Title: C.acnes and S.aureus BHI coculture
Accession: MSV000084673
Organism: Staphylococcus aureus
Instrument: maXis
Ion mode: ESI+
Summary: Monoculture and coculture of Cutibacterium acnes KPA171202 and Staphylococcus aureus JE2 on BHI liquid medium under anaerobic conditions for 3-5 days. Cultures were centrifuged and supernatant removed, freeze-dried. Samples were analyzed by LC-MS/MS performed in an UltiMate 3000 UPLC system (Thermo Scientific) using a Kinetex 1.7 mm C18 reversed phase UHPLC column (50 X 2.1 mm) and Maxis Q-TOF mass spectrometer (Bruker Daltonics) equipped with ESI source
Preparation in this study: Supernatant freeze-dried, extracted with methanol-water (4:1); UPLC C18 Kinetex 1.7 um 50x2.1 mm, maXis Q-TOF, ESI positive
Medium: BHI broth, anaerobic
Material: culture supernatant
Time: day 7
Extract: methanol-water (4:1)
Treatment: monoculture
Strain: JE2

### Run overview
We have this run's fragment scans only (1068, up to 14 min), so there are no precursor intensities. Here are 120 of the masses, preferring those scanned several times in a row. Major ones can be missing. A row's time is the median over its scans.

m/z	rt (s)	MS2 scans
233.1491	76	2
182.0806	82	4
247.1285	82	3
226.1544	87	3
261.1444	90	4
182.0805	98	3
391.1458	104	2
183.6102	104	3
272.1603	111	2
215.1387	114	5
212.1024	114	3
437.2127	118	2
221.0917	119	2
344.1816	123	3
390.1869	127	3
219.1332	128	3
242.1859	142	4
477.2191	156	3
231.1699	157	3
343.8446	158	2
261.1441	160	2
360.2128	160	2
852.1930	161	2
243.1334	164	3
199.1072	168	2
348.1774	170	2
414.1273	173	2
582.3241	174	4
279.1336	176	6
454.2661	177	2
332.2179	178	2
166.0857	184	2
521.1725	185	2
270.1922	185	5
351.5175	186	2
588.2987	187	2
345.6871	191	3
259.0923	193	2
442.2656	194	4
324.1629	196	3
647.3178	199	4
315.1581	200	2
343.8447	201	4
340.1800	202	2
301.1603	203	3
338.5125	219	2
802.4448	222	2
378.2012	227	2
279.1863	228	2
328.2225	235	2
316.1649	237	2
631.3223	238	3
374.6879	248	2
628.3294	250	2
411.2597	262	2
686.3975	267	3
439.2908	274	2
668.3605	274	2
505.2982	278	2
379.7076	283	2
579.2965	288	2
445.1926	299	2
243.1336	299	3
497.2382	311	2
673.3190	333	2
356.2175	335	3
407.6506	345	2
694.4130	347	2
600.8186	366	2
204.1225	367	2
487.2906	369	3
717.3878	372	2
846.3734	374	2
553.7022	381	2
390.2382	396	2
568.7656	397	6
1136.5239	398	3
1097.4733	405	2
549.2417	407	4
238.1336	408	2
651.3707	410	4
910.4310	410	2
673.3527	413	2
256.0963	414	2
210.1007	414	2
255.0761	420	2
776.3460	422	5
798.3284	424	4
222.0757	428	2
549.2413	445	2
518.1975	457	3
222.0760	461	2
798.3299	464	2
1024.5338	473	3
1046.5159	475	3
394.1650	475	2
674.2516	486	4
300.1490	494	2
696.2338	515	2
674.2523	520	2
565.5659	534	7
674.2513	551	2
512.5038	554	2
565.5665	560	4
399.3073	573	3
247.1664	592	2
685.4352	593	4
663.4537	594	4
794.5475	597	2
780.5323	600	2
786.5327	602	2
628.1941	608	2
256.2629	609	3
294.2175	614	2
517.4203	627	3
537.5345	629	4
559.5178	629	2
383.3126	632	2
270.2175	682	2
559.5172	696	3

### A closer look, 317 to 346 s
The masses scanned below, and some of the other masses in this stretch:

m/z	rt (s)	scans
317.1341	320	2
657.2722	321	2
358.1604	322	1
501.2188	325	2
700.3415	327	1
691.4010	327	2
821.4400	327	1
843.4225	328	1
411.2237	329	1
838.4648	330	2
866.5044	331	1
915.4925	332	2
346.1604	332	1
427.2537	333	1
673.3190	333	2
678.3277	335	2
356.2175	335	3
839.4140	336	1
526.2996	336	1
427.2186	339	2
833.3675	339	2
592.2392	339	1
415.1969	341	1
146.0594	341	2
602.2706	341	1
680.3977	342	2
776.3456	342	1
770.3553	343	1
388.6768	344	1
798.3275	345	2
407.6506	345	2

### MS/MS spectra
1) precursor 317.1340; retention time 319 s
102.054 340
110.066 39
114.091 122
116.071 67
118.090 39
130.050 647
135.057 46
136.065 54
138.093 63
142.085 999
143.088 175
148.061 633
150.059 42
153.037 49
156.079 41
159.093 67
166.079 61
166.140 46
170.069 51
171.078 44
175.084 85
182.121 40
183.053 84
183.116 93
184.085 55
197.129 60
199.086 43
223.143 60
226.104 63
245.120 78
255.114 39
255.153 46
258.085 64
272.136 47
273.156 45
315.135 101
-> Ion C13H21N2O7+, likely [M+H]+ of C13H20N2O7; structure open. (p = 0.77). Likely class: Carboxylic acids and derivatives. This scan alone may not settle the call.
Peak formulas, by exact mass:
- m/z 199.086 C12H11N2O+
- m/z 156.079 C11H10N+
- m/z 142.085 C7H12NO2+
- m/z 130.050 C5H8NO3+
- m/z 116.071 C5H10NO2+
- m/z 114.091 C6H12NO+
- m/z 102.054 C4H8NO2+

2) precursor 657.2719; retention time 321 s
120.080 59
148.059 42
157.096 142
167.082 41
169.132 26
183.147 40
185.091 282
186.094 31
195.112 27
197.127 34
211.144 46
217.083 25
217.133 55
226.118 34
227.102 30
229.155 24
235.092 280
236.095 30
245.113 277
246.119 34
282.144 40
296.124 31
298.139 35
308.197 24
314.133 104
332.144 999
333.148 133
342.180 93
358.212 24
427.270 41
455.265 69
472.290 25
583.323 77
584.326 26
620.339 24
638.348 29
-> Ion C27H41N6O13+, likely [M+H]+ of C27H40N6O13; structure open. (p = 0.77).
Peak formulas, by exact mass:
- m/z 455.265 C25H35N4O4+
- m/z 342.180 C19H24N3O3+
- m/z 332.144 C13H22N3O7+
- m/z 314.133 C13H20N3O6+
- m/z 245.113 C11H13N6O+
- m/z 217.133 C13H17N2O+
- m/z 211.144 C11H19N2O2+
- m/z 185.091 C8H13N2O3+
- m/z 157.096 C7H13N2O2+
- m/z 148.059 C5H10NO4+
- m/z 120.080 C8H10N+

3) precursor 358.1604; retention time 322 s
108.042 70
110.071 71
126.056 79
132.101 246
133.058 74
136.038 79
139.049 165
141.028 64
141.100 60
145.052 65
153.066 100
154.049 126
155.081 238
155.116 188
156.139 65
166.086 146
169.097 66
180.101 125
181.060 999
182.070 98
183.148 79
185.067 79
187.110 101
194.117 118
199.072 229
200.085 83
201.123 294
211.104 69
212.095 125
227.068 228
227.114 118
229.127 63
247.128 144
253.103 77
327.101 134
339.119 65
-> Composition C15H24N3O7+; not identified further. This ion alone may not settle the call. (p = 0.96).
Peak formulas, by exact mass:
- m/z 247.128 C10H19N2O5+
- m/z 227.114 C11H17NO4+•
- m/z 227.068 C12H9N3O2+•
- m/z 201.123 C9H17N2O3+
- m/z 194.117 C11H16NO2+
- m/z 187.110 C13H15O+
- m/z 183.148 C10H19N2O+
- m/z 182.070 C11H8N3+
- m/z 181.060 C8H9N2O3+
- m/z 180.101 C10H14NO2+
- m/z 169.097 C8H13N2O2+
- m/z 166.086 C9H12NO2+
- m/z 155.081 C7H11N2O2+
- m/z 154.049 C7H8NO3+
- m/z 153.066 C7H9N2O2+
- m/z 141.028 C5H5N2O3+
- m/z 139.049 C6H7N2O2+
- m/z 132.101 C6H14NO2+
- m/z 110.071 C5H8N3+

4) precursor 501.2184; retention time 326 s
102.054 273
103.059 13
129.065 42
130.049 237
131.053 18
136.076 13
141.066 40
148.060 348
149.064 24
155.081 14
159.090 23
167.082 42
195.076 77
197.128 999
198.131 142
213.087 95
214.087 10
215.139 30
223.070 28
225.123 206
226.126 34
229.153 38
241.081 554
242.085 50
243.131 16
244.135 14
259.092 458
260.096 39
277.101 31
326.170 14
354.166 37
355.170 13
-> Ion C21H33N4O10+, likely [M+H]+ of C21H32N4O10; structure open. (p = 0.89). Likely class: Polypeptides.
Possible structures for C21H32N4O10 [M+H]+ (probability):
- CC(C)CC(NC(=O)C1CCC(=O)N1)C(=O)NC(CCC(=O)O)C(=O)NC(CCC(=O)O)C(=O)O (in silico): 0.08
- CCC(C)C(NC(=O)C1CCC(=O)N1)C(=O)NC(CCC(=O)O)C(=O)NC(CCC(=O)O)C(=O)O (in silico): 0.07
- not listed: 0.85
Peak formulas, by exact mass:
- m/z 259.092 C10H15N2O6+
- m/z 241.081 C10H13N2O5+
- m/z 225.123 C11H17N2O3+
- m/z 213.087 C9H13N2O4+
- m/z 197.128 C10H17N2O2+
- m/z 195.076 C9H11N2O3+
- m/z 148.060 C5H10NO4+
- m/z 141.066 C6H9N2O2+
- m/z 130.049 C5H8NO3+
- m/z 129.065 C5H9N2O2+
- m/z 102.054 C4H8NO2+

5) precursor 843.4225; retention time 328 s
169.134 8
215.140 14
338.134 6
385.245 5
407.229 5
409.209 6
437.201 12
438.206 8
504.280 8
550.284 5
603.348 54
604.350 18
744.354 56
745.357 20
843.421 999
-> Ion C38H60N8NaO12+, likely [M+Na]+ of C38H60N8O12; structure open. This ion alone may not settle the call. (p = 0.86).
Peak formulas, by exact mass:
- m/z 843.421 C38H60N8NaO12+ (precursor)
- m/z 744.354 C35H50N7O11+
- m/z 215.140 C13H20NaO+

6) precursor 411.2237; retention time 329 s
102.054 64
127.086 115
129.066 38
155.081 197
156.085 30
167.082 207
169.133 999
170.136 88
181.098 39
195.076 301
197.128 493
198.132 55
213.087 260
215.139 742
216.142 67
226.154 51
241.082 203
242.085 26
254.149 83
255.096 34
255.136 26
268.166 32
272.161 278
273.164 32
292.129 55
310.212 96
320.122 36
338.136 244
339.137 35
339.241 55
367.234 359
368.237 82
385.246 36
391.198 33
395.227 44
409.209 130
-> Neutral losses: CO2 to 367.234. Low-mass fragments fit 169.133 C9H17N2O+, 102.054 C4H8NO2+.

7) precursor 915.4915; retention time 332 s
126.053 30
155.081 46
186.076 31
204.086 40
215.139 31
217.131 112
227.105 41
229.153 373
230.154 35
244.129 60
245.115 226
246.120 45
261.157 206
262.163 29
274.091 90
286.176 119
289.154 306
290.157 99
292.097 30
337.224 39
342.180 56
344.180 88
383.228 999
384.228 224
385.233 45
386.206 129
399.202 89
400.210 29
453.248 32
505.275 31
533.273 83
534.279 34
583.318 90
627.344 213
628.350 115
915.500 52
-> Ion formula probably C48H67N8O10+. This scan alone may not settle the call. (p = 0.60).
Peak formulas, by exact mass:
- m/z 915.500 C48H67N8O10+ (precursor)
- m/z 342.180 C19H24N3O3+
- m/z 289.154 C16H21N2O3+
- m/z 245.115 C13H15N3O2+•
- m/z 229.153 C11H21N2O3+
- m/z 227.105 C15H15O2+
- m/z 217.131 C11H15N5+•
- m/z 155.081 C7H11N2O2+

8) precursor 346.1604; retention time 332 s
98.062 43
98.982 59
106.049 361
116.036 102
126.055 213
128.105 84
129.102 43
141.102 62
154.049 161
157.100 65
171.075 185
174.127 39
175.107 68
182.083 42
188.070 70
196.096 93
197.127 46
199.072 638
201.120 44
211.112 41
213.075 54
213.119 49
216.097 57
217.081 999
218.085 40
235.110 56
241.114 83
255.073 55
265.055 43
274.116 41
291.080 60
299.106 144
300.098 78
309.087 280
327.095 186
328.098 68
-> Ion formula probably C14H24N3O7+. (p = 0.82).
Peak formulas, by exact mass:
- m/z 217.081 C8H13N2O5+
- m/z 216.097 C8H14N3O4+
- m/z 213.075 C10H13O5+
- m/z 197.127 C10H17N2O2+
- m/z 196.096 C10H14NO3+
- m/z 188.070 C11H10NO2+
- m/z 175.107 C7H15N2O3+
- m/z 157.100 C12H13+
- m/z 154.049 C7H8NO3+
- m/z 141.102 C7H13N2O+
- m/z 129.102 C6H13N2O+
- m/z 126.055 C6H8NO2+
- m/z 116.036 C7H4N2+•
- m/z 106.049 C3H8NO3+

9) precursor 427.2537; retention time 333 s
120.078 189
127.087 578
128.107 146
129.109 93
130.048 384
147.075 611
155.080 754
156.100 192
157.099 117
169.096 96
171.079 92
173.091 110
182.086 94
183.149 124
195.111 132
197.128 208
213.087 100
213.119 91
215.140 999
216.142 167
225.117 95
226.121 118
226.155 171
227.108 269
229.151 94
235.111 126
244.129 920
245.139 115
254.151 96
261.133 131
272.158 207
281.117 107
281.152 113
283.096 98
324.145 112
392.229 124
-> Low-mass fragments fit 173.091 C7H13N2O3+, 127.087 C6H11N2O+.

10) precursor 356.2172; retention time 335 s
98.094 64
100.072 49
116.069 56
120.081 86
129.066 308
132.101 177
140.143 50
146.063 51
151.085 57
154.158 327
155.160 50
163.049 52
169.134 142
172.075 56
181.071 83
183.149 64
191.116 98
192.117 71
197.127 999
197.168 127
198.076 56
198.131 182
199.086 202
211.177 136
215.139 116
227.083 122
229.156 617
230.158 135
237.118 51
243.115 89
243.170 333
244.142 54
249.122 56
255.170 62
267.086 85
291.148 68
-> Ion C17H30N3O5+, likely [M+H]+ of C17H29N3O5; structure open. This scan alone may not settle the call. (p = 0.76).
Peak formulas, by exact mass:
- m/z 255.170 C13H23N2O3+
- m/z 243.170 C12H23N2O3+
- m/z 229.156 C14H19N3+•
- m/z 215.139 C10H19N2O3+
- m/z 197.127 C10H17N2O2+
- m/z 183.149 C10H19N2O+
- m/z 172.075 C11H10NO+
- m/z 163.049 C8H7N2O2+
- m/z 154.158 C10H20N+
- m/z 151.085 C8H11N2O+
- m/z 140.143 C9H18N+
- m/z 132.101 C6H14NO2+
- m/z 129.066 C5H9N2O2+

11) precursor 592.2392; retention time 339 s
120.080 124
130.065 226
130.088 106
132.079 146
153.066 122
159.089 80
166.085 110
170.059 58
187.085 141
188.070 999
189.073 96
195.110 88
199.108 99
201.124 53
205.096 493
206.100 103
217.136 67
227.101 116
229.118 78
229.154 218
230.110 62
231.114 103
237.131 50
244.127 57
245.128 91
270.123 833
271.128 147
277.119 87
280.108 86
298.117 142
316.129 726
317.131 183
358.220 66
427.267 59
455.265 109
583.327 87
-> Ion formula probably C30H34N5O8+. (p = 0.57).
Possible structures (probability):
- O=C(O)CCC(NC(=O)C(Cc1c[nH]c2ccccc12)NC(=O)C1CCC(=O)N1)C(=O)NC(Cc1ccccc1)C(=O)O as [M+H]+ (in silico): 0.06
- NC(CCC(=O)O)C(=O)NC(Cc1c[nH]c2ccccc12)C(=O)NC(CCC(=O)O)C(=O)NC(Cc1ccccc1)C(=O)O as [M+H-H2O]+ (in silico): 0.04
- not listed: 0.90
Peak formulas, by exact mass:
- m/z 298.117 C16H16N3O3+
- m/z 270.123 C15H16N3O2+
- m/z 245.128 C14H17N2O2+
- m/z 229.154 C11H21N2O3+
- m/z 229.118 C10H17N2O4+
- m/z 227.101 C10H15N2O4+
- m/z 205.096 C11H13N2O2+
- m/z 199.108 C9H15N2O3+
- m/z 188.070 C11H10NO2+
- m/z 187.085 C11H11N2O+
- m/z 170.059 C11H8NO+
- m/z 166.085 C9H12NO2+
- m/z 153.066 C7H9N2O2+
- m/z 130.065 C9H8N+
- m/z 120.080 C8H10N+

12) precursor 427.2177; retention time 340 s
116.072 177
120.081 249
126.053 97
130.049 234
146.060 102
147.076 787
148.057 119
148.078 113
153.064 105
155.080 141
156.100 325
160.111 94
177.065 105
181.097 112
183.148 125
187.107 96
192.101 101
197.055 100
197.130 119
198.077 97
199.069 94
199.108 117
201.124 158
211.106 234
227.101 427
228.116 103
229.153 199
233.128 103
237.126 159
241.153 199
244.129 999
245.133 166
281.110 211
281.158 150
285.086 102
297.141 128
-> Ion formula probably C19H31N4O7+. (p = 0.59).
Peak formulas, by exact mass:
- m/z 281.158 C12H25O7+
- m/z 241.153 C12H21N2O3+
- m/z 237.126 C17H17O+
- m/z 233.128 C13H17N2O2+
- m/z 229.153 C11H21N2O3+
- m/z 227.101 C10H15N2O4+
- m/z 211.106 C10H15N2O3+
- m/z 199.069 C8H11N2O4+
- m/z 197.055 C8H9N2O4+
- m/z 192.101 C11H14NO2+
- m/z 187.107 C8H15N2O3+
- m/z 183.148 C10H19N2O+
- m/z 181.097 C9H13N2O2+
- m/z 177.065 C9H9N2O2+
- m/z 160.111 C11H14N+
- m/z 155.080 C7H11N2O2+
- m/z 147.076 C5H11N2O3+
- m/z 146.060 C9H8NO+
- m/z 130.049 C5H8NO3+
- m/z 120.081 C8H10N+

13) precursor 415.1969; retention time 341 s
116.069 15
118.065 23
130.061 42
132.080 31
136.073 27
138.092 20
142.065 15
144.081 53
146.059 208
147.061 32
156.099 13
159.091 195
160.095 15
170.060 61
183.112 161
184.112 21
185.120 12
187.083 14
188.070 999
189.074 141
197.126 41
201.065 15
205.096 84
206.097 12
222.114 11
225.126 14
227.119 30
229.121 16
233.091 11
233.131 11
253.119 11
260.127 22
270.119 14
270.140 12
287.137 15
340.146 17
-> Low-mass fragments fit 159.091 C10H11N2+, 144.081 C10H10N+.

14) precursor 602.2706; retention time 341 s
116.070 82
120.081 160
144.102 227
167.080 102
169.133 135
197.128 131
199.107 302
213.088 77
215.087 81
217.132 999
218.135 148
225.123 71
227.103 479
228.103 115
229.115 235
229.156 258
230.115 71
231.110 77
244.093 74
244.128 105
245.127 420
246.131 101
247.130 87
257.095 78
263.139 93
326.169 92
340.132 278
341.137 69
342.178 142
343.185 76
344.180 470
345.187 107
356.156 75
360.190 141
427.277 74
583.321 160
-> Low-mass fragments fit 169.133 C9H17N2O+, 144.102 C7H14NO2+, 120.081 C8H10N+, 116.070 C5H10NO2+.

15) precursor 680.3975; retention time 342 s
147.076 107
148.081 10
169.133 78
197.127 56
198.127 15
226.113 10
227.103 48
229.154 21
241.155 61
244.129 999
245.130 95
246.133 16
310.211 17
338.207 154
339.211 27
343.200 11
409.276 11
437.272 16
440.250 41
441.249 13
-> Ion C32H54N7O9+, likely [M+H]+ of C32H53N7O9; structure open. (p = 0.83).
Peak formulas, by exact mass:
- m/z 227.103 C11H11N6+
- m/z 197.127 C10H17N2O2+
- m/z 169.133 C9H17N2O+
- m/z 147.076 C5H11N2O3+

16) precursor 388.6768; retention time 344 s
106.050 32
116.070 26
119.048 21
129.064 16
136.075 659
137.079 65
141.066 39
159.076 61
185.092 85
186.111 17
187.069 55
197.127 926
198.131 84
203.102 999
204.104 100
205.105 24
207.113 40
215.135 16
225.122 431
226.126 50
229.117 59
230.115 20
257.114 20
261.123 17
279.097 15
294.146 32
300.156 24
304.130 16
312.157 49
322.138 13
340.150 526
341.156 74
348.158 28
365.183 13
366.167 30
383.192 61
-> Low-mass fragments fit 159.076 C6H11N2O3+, 136.075 C8H10NO+.

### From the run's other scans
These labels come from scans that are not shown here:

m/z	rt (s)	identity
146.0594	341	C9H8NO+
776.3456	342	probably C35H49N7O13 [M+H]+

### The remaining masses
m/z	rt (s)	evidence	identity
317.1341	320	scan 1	probably C13H20N2O7 [M+H]+
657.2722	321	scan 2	probably C27H40N6O13 [M+H]+
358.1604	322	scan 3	probably C15H24N3O7+
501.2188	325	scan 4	probably C21H32N4O10 [M+H]+
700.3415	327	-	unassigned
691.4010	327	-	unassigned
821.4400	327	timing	probably [M+H]+ of the molecule that gives 843.4225 (C38H60N8O12)
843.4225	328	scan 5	probably C38H60N8O12 [M+Na]+
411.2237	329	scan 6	unassigned
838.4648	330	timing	probably [M+NH4]+ of the molecule that gives 843.4225 (C38H60N8O12)
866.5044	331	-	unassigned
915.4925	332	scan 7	tentatively C48H67N8O10+
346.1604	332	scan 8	tentatively C14H24N3O7+
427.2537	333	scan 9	unassigned
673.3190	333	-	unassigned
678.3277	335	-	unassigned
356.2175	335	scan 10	probably C17H29N3O5 [M+H]+
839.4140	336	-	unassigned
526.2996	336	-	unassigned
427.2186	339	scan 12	tentatively C19H31N4O7+
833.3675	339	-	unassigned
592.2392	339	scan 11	tentatively C30H34N5O8+
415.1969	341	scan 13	unassigned
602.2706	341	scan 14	unassigned
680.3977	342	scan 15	probably C32H53N7O9 [M+H]+
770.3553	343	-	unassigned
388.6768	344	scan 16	unassigned
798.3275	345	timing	probably [M+Na]+ of the molecule that gives 776.3456 (C35H49N7O13)
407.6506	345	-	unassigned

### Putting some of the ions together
- At 328 s, 3 masses probably come from one molecule, C38H60N8O12: 843.4225 [M+Na]+, 821.4400 [M+H]+ and 838.4648 [M+NH4]+.
- At 342 s, 2 masses probably come from one molecule, C35H49N7O13: 776.3456 [M+H]+ and 798.3275 [M+Na]+.